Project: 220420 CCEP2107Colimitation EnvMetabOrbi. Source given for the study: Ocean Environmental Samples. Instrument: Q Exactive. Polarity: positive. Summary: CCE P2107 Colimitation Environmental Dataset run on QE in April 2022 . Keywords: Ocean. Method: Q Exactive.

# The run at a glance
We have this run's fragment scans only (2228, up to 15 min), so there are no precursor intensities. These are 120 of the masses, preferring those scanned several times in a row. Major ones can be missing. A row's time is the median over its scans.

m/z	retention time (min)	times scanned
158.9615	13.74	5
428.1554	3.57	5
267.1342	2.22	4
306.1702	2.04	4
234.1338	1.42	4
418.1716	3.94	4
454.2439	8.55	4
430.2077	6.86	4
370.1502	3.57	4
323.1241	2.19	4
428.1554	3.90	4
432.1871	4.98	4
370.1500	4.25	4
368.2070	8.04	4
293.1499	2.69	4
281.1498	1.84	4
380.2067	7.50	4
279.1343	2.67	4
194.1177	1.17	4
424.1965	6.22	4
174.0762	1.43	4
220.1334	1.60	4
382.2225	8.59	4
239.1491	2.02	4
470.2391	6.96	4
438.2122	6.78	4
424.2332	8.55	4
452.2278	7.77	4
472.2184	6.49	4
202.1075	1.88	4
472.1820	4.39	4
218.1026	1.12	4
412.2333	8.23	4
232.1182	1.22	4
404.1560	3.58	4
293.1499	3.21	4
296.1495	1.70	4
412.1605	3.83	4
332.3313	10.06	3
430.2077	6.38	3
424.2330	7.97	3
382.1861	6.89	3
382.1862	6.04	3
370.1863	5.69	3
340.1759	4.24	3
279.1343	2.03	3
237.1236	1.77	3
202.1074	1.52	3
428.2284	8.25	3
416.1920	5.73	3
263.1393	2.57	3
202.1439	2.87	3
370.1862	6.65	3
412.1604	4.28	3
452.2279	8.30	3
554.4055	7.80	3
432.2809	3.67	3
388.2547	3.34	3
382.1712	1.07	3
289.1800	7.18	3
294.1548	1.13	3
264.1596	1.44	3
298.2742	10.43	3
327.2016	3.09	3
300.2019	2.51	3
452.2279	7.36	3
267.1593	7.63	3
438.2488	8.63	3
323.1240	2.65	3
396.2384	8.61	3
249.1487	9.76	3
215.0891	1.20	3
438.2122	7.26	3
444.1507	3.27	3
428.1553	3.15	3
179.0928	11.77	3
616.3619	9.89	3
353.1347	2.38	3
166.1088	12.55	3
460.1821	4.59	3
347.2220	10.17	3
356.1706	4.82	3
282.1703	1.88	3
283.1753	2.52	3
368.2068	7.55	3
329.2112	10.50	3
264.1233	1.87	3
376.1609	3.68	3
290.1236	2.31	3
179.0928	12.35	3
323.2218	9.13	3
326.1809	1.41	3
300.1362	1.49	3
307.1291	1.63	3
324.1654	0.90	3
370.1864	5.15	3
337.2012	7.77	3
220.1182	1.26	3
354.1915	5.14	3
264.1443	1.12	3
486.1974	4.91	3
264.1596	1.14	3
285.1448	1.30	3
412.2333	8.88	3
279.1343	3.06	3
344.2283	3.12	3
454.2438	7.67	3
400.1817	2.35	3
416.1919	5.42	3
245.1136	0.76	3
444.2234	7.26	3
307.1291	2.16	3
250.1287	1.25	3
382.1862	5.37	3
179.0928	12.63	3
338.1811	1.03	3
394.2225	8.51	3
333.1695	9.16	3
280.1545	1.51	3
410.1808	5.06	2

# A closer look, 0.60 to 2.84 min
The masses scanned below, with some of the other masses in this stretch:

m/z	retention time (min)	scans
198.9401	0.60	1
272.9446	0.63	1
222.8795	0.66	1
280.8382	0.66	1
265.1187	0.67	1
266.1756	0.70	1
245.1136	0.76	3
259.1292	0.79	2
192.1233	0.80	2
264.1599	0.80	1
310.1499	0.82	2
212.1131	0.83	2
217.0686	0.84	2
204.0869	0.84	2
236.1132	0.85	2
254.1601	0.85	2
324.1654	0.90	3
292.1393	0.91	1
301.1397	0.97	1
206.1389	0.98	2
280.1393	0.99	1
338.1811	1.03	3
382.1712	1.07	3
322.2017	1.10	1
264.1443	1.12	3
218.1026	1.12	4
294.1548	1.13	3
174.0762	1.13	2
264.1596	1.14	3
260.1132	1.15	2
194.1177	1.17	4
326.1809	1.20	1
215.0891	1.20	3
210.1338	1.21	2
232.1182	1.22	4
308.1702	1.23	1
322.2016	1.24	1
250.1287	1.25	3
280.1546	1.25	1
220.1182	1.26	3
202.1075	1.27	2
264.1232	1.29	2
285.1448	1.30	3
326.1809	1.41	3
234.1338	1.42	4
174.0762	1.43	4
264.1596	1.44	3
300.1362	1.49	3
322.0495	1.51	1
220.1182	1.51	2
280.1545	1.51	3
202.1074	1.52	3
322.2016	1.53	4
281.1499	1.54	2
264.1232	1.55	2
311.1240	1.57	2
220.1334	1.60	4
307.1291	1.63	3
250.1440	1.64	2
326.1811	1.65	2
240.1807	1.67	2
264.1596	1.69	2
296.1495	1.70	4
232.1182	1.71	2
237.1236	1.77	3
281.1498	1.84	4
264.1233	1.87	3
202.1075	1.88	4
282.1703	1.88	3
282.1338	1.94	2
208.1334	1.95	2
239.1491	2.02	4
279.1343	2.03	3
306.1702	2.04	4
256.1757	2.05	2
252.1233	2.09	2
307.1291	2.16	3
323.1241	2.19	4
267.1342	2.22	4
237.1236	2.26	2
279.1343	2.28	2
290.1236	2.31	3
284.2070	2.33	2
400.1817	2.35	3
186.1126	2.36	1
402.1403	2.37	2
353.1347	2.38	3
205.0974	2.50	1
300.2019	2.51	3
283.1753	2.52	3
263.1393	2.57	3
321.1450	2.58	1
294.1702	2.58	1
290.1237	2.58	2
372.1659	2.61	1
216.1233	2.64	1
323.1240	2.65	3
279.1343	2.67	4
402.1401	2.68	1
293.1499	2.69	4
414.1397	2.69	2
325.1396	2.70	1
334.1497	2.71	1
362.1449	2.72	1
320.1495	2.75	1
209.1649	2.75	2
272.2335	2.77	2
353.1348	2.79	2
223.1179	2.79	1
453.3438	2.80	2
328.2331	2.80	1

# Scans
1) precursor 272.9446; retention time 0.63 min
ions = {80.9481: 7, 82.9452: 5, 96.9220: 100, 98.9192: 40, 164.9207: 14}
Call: Likely inorganic or metal-containing ion.

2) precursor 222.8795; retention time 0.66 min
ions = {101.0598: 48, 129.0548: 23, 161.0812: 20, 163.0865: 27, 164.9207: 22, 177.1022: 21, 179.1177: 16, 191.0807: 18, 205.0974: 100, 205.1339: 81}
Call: No confident match or formula.

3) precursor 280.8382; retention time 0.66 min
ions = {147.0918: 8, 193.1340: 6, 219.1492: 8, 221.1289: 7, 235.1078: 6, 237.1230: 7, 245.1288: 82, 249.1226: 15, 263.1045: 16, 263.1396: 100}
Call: Likely inorganic or metal-containing ion. A better scan would help confirm this.

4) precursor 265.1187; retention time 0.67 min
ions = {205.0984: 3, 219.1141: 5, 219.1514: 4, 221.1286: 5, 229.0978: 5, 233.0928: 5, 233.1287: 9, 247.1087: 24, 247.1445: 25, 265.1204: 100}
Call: Neutral losses: H2O to 247.1087, CH4O to 233.0928, 2 H2O to 229.0978, CH2O2 to 219.1141.

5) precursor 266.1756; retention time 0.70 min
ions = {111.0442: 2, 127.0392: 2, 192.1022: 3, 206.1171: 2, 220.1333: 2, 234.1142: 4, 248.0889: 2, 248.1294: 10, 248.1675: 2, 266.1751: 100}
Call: Best ion formula, uncertain: C15H24NO3+.

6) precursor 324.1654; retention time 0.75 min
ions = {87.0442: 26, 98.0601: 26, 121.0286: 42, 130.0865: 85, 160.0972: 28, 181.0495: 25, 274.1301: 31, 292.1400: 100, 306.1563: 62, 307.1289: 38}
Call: Ion C13H26NO8+, likely [M+H]+ of C13H25NO8; structure open.
Peak assignments:
87.0442 C4H7O2+
98.0601 C5H8NO+
121.0286 C7H5O2+
130.0865 C6H12NO2+
160.0972 C7H14NO3+
292.1400 C12H22NO7+

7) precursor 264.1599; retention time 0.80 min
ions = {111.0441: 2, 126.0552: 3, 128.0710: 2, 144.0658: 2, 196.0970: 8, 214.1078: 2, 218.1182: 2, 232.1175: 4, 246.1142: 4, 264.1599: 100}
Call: Best ion formula, uncertain: C15H22NO3+.
Peak assignments:
111.0441 C6H7O2+
126.0552 C6H8NO2+
128.0710 C6H10NO2+
144.0658 C6H10NO3+
196.0970 C10H14NO3+
218.1182 C13H16NO2+
264.1599 precursor

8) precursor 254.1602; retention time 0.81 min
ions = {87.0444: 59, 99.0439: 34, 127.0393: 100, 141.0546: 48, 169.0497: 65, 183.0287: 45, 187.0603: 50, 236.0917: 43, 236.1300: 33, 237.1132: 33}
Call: Best ion formula, uncertain: C10H24NO6+. This spectrum alone may not be enough to confirm it.

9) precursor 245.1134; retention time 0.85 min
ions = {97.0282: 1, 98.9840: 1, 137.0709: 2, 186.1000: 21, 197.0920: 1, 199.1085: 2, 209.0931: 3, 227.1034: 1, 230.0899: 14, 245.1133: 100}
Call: Likely Palythine, COC1=C(NCC(=O)O)CC(O)(CO)CC1=N (C10H16N2O5, [M+H]+). Likely class: Carboxylic acids and derivatives.
Peak assignments:
97.0282 C5H5O2+
137.0709 C7H9N2O+
197.0920 C9H13N2O3+
199.1085 C9H15N2O3+
209.0931 C10H13N2O3+
227.1034 C10H15N2O4+
230.0899 C9H14N2O5+•
245.1133 precursor
Possible structures for C10H16N2O5 [M+H]+ (probability):
Palythine, COC1=C(NCC(=O)O)CC(O)(CO)CC1=N, p=0.78
something else, p=0.22

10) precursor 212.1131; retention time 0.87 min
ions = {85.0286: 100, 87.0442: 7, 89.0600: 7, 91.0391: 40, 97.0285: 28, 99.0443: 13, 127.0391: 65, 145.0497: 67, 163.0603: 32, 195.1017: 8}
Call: [M+NH4]+ of C7H14O6; a weak lead is Methyl beta-galactoside, COC1OC(CO)C(O)C(O)C1O or something close to it. Likely class: Organooxygen compounds.
Peak assignments:
85.0286 C4H5O2+
87.0442 C4H7O2+
89.0600 C4H9O2+
91.0391 C3H7O3+
97.0285 C5H5O2+
99.0443 C5H7O2+
127.0391 C6H7O3+
145.0497 C6H9O4+
163.0603 C6H11O5+

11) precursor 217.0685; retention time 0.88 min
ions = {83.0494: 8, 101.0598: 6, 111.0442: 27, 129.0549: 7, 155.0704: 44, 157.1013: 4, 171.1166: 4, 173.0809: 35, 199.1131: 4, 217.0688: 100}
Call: Elutes with scan 10, and together they fit one molecule, C7H14O6, as [M+NH4]+ there and [M+Na]+ here. That would make the ion C7H14NaO6+.

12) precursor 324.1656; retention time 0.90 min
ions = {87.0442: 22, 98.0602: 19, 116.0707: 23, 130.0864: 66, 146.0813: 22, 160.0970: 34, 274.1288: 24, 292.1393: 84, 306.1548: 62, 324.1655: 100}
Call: Ion formula C13H26NO8+; adduct and structure open. A better scan would help confirm this.
Peak assignments:
87.0442 C4H7O2+
98.0602 C5H8NO+
116.0707 C5H10NO2+
130.0864 C6H12NO2+
146.0813 C6H12NO3+
160.0970 C7H14NO3+
274.1288 C12H20NO6+
292.1393 C12H22NO7+
306.1548 C13H24NO7+
324.1655 precursor

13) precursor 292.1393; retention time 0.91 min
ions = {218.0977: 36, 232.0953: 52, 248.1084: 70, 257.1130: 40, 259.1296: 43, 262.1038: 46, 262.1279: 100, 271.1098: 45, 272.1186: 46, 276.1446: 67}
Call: Ion formula C12H22NO7+; adduct and structure open. A better scan would help confirm this.

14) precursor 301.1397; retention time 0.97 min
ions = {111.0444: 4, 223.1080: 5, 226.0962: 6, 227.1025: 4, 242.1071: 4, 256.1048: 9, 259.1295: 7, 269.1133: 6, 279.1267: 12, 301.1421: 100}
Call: Neutral losses: CH4O to 269.1133, C2H2O to 259.1295. By mass alone: 111.0444 C6H7O2+.

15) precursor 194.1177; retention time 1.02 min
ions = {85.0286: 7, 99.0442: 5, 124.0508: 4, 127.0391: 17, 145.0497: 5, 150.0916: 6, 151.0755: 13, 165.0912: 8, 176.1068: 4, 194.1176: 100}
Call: Neutral losses: H2O to 176.1068. By mass alone: 165.0912 C10H13O2+, 151.0755 C9H11O2+, 150.0916 C9H12NO+, 124.0508 C5H6N3O+, 99.0442 C5H7O2+, 85.0286 C4H5O2+.

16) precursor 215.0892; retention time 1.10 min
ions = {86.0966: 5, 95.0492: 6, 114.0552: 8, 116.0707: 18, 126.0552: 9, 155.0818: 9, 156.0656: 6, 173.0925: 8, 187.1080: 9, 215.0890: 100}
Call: By mass alone: 173.0925 C7H13N2O3+, 156.0656 C7H10NO3+, 155.0818 C7H11N2O2+.

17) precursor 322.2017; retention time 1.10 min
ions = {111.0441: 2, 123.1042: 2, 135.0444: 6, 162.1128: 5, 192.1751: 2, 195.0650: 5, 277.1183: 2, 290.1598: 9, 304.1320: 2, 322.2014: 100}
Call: Ion formula C18H28NO4+; adduct and structure open.
Peak assignments:
111.0441 C6H7O2+
135.0444 C8H7O2+
162.1128 C7H16NO3+
192.1751 C13H22N+
195.0650 C10H11O4+
322.2014 precursor

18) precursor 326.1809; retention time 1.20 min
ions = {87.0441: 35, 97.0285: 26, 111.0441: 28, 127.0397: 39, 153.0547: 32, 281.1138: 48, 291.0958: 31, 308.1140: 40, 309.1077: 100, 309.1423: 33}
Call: Best ion formula, uncertain: C13H28NO8+. This spectrum alone may not be enough to confirm it.

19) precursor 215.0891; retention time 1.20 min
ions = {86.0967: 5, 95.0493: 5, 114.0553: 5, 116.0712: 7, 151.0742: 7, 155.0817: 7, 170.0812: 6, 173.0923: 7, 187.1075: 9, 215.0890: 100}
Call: Neutral losses: CH2O2 + H2O to 151.0742. By mass alone: 173.0923 C7H13N2O3+, 170.0812 C8H12NO3+, 155.0817 C7H11N2O2+.

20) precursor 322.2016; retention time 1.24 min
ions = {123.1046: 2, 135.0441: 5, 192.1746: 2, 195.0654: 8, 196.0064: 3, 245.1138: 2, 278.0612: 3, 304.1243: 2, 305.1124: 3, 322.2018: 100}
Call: Best ion formula, uncertain: C18H28NO4+. A better scan would help confirm this.
Peak assignments:
135.0441 C8H7O2+
192.1746 C13H22N+
195.0654 C10H11O4+
322.2018 precursor

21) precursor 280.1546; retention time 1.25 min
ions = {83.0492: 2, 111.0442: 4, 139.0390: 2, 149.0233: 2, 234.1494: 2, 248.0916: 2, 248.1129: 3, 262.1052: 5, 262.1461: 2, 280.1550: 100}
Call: Best ion formula, uncertain: C15H22NO4+.
Peak assignments:
83.0492 C5H7O+
111.0442 C6H7O2+
139.0390 C7H7O3+
149.0233 C8H5O3+
234.1494 C14H20NO2+
280.1550 precursor

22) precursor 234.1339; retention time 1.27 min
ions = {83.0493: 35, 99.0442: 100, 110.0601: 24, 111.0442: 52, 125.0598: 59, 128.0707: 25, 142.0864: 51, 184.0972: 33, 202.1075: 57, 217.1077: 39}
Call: [M+H]+ of C10H19NO5; a weak lead is N-(4-hydroxy-2,5-dimethoxy-6-methyloxan-3-yl)acetamide, COC1OC(C)C(OC)C(O)C1NC(C)=O or something close to it. Likely class: Organooxygen compounds.
Peak assignments:
83.0493 C5H7O+
99.0442 C5H7O2+
110.0601 C6H8NO+
111.0442 C6H7O2+
125.0598 C7H9O2+
128.0707 C6H10NO2+
142.0864 C7H12NO2+
184.0972 C9H14NO3+
202.1075 C9H16NO4+
217.1077 C10H17O5+

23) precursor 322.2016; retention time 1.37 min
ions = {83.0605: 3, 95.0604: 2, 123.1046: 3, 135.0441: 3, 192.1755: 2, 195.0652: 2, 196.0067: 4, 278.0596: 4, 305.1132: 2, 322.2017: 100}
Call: Best ion formula, uncertain: C18H28NO4+. A better scan would help confirm this.
Peak assignments:
135.0441 C8H7O2+
192.1755 C13H22N+
195.0652 C10H11O4+
322.2017 precursor

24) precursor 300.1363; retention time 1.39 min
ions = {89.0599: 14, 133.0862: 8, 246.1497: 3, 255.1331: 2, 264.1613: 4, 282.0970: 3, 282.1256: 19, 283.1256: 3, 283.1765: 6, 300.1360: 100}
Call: Candidate ion formulas, none certain: C14H23NO4P+, score 0.90. Top candidate: [M+H]+ of C14H22NO4P. Neutral losses: H2O to 282.1256. By mass alone: 133.0862 C6H13O3+, 89.0599 C4H9O2+. Commonly read as 133.0862 (polyethylene glycol unit), 89.0599 (polyethylene glycol unit), though other structures fit.

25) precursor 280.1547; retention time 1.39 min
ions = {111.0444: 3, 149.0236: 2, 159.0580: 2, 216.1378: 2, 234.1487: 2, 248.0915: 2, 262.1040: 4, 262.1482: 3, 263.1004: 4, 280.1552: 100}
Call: Best ion formula, uncertain: C15H22NO4+.
Peak assignments:
111.0444 C6H7O2+
149.0236 C8H5O3+
216.1378 C14H18NO+
234.1487 C14H20NO2+
280.1552 precursor

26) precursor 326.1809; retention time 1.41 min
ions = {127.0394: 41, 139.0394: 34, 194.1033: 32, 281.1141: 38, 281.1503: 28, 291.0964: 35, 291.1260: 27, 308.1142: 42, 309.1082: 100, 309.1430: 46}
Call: Best ion formula, uncertain: C13H28NO8+. This spectrum alone may not be enough to confirm it.

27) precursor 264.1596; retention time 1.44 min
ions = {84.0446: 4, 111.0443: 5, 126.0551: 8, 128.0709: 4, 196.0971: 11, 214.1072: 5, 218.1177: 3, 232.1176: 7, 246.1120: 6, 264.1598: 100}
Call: Best ion formula, uncertain: C15H22NO3+.
Peak assignments:
84.0446 C4H6NO+
111.0443 C6H7O2+
126.0551 C6H8NO2+
128.0709 C6H10NO2+
196.0971 C10H14NO3+
218.1177 C13H16NO2+
264.1598 precursor

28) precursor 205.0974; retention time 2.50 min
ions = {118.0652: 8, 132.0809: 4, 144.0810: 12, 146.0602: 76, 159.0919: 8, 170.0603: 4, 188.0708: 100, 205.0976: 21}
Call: C11H12N2O2, seen as [M+H]+. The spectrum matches Tryptophan, OC(=O)C(N)Cc1c[nH]c2ccccc12 (MSI level 2). Ambiguous: O=C(O)CNCc1c[nH]c2ccccc12 fits too. (Organoheterocyclic compounds > Indoles and derivatives).
Peak assignments:
118.0652 C8H8N+
132.0809 C9H10N+
144.0810 C10H10N+
146.0602 C9H8NO+
159.0919 C10H11N2+
170.0603 C11H8NO+
188.0708 C11H10NO2+
205.0976 precursor

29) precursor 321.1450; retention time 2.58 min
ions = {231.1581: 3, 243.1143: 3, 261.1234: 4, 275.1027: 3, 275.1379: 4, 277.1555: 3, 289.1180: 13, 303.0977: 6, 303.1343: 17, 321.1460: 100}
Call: Ion formula C16H21N2O5+; adduct and structure open.
Peak assignments:
261.1234 C14H17N2O3+
275.1027 C14H15N2O4+
277.1555 C15H21N2O3+
289.1180 C15H17N2O4+
303.1343 C16H19N2O4+
321.1460 precursor

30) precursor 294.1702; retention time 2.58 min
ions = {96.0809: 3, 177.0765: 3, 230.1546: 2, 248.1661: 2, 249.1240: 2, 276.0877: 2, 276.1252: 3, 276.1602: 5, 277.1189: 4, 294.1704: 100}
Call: Ion formula C16H24NO4+; adduct and structure open.
Peak assignments:
96.0809 C6H10N+
230.1546 C15H20NO+
276.1602 C16H22NO3+
294.1704 precursor

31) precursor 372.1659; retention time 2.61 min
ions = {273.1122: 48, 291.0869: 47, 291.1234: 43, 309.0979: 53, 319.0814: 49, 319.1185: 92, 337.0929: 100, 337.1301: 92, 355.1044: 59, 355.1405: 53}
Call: Ion C17H26NO8+, likely [M+NH4]+ of C17H22O8; structure open.
Peak assignments:
273.1122 C16H17O4+
291.0869 C15H15O6+
291.1234 C16H19O5+
309.0979 C15H17O7+
319.1185 C17H19O6+

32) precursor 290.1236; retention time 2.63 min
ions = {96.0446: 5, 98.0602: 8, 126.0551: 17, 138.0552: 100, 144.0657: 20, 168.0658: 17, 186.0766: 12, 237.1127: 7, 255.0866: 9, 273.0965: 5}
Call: Ion formula C12H20NO7+; adduct and structure open. Likely class: Organooxygen compounds.
Peak assignments:
96.0446 C5H6NO+
98.0602 C5H8NO+
126.0551 C6H8NO2+
138.0552 C7H8NO2+
144.0657 C6H10NO3+
168.0658 C8H10NO3+
186.0766 C8H12NO4+
255.0866 C12H15O6+
273.0965 C12H17O7+

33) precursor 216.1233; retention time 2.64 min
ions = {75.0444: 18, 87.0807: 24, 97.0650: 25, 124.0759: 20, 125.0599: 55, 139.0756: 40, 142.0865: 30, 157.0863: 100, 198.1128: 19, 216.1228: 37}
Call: Ion formula C10H18NO4+; adduct and structure open.
Peak assignments:
75.0444 C3H7O2+
87.0807 C5H11O+
97.0650 C6H9O+
124.0759 C7H10NO+
125.0599 C7H9O2+
139.0756 C8H11O2+
142.0865 C7H12NO2+
157.0863 C8H13O3+
198.1128 C10H16NO3+
216.1228 precursor

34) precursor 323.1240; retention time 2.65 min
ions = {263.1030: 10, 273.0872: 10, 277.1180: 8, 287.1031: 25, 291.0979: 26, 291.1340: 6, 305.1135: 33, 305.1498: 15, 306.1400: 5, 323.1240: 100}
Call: Ion formula C15H19N2O6+; adduct and structure open.
Peak assignments:
263.1030 C13H15N2O4+
273.0872 C14H13N2O4+
277.1180 C14H17N2O4+
287.1031 C15H15N2O4+
291.0979 C14H15N2O5+
305.1135 C15H17N2O5+
323.1240 precursor

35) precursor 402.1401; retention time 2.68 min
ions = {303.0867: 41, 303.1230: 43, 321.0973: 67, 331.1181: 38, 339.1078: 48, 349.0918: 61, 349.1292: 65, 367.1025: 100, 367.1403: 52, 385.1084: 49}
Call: Ion C17H24NO10+, likely [M+NH4]+ of C17H20O10; structure open.
Peak assignments:
303.0867 C16H15O6+
321.0973 C16H17O7+
339.1078 C16H19O8+
349.0918 C17H17O8+
367.1025 C17H19O9+

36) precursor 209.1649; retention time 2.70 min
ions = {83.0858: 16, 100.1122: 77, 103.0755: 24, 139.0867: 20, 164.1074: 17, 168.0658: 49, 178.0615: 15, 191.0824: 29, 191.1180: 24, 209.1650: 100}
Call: Ion formula C12H21N2O+; adduct and structure open.

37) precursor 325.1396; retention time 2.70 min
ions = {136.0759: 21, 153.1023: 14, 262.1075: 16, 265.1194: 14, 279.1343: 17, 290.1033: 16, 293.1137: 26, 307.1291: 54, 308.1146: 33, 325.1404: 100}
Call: Ion formula C15H21N2O6+; adduct and structure open.
Peak assignments:
136.0759 C8H10NO+
153.1023 C8H13N2O+
262.1075 C14H16NO4+
265.1194 C13H17N2O4+
279.1343 C14H19N2O4+
290.1033 C15H16NO5+
293.1137 C14H17N2O5+
307.1291 C15H19N2O5+
325.1404 precursor

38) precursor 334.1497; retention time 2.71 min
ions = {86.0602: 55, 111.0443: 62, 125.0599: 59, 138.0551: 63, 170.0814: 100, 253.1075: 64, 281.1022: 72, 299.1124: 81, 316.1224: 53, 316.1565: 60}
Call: Best ion formula, uncertain: C14H24NO8+.
Peak assignments:
111.0443 C6H7O2+
125.0599 C7H9O2+
170.0814 C8H12NO3+
253.1075 C13H17O5+
281.1022 C14H17O6+
299.1124 C14H19O7+

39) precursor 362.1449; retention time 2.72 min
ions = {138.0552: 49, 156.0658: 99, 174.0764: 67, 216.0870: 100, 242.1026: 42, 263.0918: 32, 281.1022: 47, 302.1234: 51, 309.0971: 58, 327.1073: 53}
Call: Ion formula C15H24NO9+; adduct and structure open.
Peak assignments:
138.0552 C7H8NO2+
156.0658 C7H10NO3+
174.0764 C7H12NO4+
216.0870 C9H14NO5+
242.1026 C11H16NO5+
263.0918 C14H15O5+
281.1022 C14H17O6+
302.1234 C13H20NO7+
309.0971 C15H17O7+
327.1073 C15H19O8+

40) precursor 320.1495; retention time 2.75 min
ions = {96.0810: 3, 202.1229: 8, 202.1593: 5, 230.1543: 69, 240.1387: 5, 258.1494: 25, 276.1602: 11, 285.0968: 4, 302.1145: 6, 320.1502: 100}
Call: Ion C17H22NO5+, likely [M+H]+ of C17H21NO5; structure open.
Peak assignments:
96.0810 C6H10N+
202.1229 C13H16NO+
202.1593 C14H20N+
230.1543 C15H20NO+
240.1387 C16H18NO+
258.1494 C16H20NO2+
276.1602 C16H22NO3+
320.1502 precursor

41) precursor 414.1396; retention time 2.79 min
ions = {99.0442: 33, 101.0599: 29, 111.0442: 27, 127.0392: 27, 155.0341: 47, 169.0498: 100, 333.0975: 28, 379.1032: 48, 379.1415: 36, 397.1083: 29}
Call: Ion C18H24NO10+, likely [M+NH4]+ of C18H20O10; structure open.
Peak assignments:
99.0442 C5H7O2+
101.0599 C5H9O2+
111.0442 C6H7O2+
127.0392 C6H7O3+
155.0341 C7H7O4+
169.0498 C8H9O4+
333.0975 C17H17O7+
379.1032 C18H19O9+

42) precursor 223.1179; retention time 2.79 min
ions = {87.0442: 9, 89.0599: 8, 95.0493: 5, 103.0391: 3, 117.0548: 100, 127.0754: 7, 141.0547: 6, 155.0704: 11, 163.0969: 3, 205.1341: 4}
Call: Ion C9H19O6+, likely [M+H]+ of C9H18O6; structure open.
Peak assignments:
87.0442 C4H7O2+
89.0599 C4H9O2+
95.0493 C6H7O+
117.0548 C5H9O3+
127.0754 C7H11O2+
141.0547 C7H9O3+
155.0704 C8H11O3+

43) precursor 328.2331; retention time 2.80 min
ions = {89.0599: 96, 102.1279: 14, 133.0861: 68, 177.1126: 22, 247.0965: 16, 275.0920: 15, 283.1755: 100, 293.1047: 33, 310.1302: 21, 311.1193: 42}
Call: Ion C14H34NO7+, likely [M+NH4]+ of C14H30O7; structure open. Likely class: Organooxygen compounds.
Peak assignments:
89.0599 C4H9O2+
133.0861 C6H13O3+
177.1126 C8H17O4+
283.1755 C12H27O7+

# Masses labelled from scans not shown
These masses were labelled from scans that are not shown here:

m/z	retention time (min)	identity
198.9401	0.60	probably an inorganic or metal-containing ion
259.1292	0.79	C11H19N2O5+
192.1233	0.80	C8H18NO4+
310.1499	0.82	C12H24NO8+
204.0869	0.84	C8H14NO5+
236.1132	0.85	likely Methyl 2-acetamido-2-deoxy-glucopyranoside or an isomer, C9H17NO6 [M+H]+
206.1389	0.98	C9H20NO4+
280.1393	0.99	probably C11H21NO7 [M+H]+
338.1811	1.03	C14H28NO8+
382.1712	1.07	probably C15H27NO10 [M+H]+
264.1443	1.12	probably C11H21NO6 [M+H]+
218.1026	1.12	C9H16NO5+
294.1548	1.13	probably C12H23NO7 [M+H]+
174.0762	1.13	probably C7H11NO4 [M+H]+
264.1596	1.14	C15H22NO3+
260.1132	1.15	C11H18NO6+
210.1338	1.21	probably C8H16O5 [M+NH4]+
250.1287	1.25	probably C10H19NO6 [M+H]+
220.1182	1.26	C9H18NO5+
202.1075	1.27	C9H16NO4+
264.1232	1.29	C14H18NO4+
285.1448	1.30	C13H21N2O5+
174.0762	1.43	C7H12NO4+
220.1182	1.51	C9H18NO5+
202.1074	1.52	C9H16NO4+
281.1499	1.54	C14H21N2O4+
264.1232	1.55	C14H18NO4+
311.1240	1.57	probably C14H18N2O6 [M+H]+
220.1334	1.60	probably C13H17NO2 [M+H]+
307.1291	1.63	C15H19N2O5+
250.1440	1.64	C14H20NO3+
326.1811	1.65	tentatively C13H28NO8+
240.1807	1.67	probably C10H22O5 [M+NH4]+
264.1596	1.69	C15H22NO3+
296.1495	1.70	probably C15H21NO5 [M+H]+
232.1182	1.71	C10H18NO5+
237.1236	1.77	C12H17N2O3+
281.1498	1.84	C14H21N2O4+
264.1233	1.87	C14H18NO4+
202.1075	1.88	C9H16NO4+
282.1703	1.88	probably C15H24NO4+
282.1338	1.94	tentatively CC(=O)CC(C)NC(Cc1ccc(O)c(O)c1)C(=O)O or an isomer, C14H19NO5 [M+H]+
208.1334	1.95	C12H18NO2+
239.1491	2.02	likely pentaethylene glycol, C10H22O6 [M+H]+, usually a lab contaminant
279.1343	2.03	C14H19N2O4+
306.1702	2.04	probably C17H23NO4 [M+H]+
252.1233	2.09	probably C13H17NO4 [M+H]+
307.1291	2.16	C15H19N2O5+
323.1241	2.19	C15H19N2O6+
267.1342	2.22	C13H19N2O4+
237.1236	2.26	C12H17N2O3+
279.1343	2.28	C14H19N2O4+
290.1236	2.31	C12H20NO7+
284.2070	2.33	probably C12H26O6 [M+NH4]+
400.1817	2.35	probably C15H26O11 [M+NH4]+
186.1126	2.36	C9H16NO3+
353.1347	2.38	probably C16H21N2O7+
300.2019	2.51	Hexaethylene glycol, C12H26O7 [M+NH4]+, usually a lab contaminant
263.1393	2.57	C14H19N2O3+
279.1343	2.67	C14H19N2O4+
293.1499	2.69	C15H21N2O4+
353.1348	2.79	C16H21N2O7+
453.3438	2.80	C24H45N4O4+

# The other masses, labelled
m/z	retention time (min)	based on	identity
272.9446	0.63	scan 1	probably an inorganic or metal-containing ion
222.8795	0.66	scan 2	no label
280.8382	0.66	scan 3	probably an inorganic or metal-containing ion
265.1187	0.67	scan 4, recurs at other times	no label (perhaps background, or a peak's tail)
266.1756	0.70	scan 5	tentatively C15H24NO3+
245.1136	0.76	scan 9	likely Palythine, C10H16N2O5 [M+H]+
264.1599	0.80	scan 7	tentatively C15H22NO3+
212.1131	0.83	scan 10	tentatively Methyl beta-galactoside or an isomer, C7H14O6 [M+NH4]+
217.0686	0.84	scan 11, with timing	probably [M+Na]+ of the molecule that gives 212.1131 (tentatively Methyl beta-galactoside or an isomer)
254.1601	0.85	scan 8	tentatively C10H24NO6+
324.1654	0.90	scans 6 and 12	probably C13H25NO8 [M+H]+
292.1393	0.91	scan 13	probably C12H22NO7+
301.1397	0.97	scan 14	no label
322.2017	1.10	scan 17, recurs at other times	C18H28NO4+ (perhaps background, or a peak's tail)
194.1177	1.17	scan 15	no label
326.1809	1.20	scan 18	tentatively C13H28NO8+
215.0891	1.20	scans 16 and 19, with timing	probably [M+Na]+ of the molecule that gives 210.1338 (C8H16O5)
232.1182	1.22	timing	probably [M+H-H2O]+ of the molecule that gives 250.1287 (C10H19NO6)
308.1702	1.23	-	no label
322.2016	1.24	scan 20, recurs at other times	tentatively C18H28NO4+ (perhaps background, or a peak's tail)
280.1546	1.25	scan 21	tentatively C15H22NO4+
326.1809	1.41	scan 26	tentatively C13H28NO8+
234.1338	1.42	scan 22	tentatively N-(4-hydroxy-2,5-dimethoxy-6-methyloxan-3-yl)acetamide or an isomer, C10H19NO5 [M+H]+
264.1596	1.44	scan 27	tentatively C15H22NO3+
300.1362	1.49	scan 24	no label
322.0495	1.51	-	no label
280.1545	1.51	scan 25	tentatively C15H22NO4+
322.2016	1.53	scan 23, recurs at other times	tentatively C18H28NO4+ (perhaps background, or a peak's tail)
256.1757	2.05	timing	probably [M+NH4]+ of the molecule that gives 239.1491 (likely pentaethylene glycol), usually a lab contaminant
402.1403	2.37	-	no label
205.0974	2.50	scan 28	putatively Tryptophan or an isomer, C11H12N2O2 [M+H]+
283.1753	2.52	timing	probably [M+H]+ of the molecule that gives 300.2019 (Hexaethylene glycol), usually a lab contaminant
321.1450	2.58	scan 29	C16H21N2O5+
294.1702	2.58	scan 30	C16H24NO4+
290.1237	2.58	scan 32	C12H20NO7+
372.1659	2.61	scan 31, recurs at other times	probably C17H22O8 [M+NH4]+ (perhaps background, or a peak's tail)
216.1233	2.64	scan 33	C10H18NO4+
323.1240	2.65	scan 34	C15H19N2O6+
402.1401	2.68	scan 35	probably C17H20O10 [M+NH4]+
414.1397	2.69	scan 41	probably C18H20O10 [M+NH4]+
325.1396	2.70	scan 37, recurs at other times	C15H21N2O6+ (perhaps background, or a peak's tail)
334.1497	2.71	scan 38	tentatively C14H24NO8+
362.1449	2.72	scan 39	C15H24NO9+
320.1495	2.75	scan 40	probably C17H21NO5 [M+H]+
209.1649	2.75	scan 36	probably C12H21N2O+
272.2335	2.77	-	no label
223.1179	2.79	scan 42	probably C9H18O6 [M+H]+
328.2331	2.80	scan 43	probably C14H30O7 [M+NH4]+

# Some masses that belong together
- At 0.83 min, 2 masses probably come from one molecule, tentatively Methyl beta-galactoside or an isomer (C7H14O6): 212.1131 [M+NH4]+ and 217.0686 [M+Na]+.
- At 1.21 min, 2 masses probably come from one molecule, C8H16O5: 210.1338 [M+NH4]+ and 215.0891 [M+Na]+.
- At 1.25 min, 2 masses probably come from one molecule, C10H19NO6: 250.1287 [M+H]+ and 232.1182 [M+H-H2O]+.
- At 2.02 min, 2 masses probably come from one molecule, likely pentaethylene glycol (C10H22O6), usually a lab contaminant: 239.1491 [M+H]+ and 256.1757 [M+NH4]+.
- At 2.51 min, 2 masses probably come from one molecule, Hexaethylene glycol (C12H26O7), usually a lab contaminant: 300.2019 [M+NH4]+ and 283.1753 [M+H]+.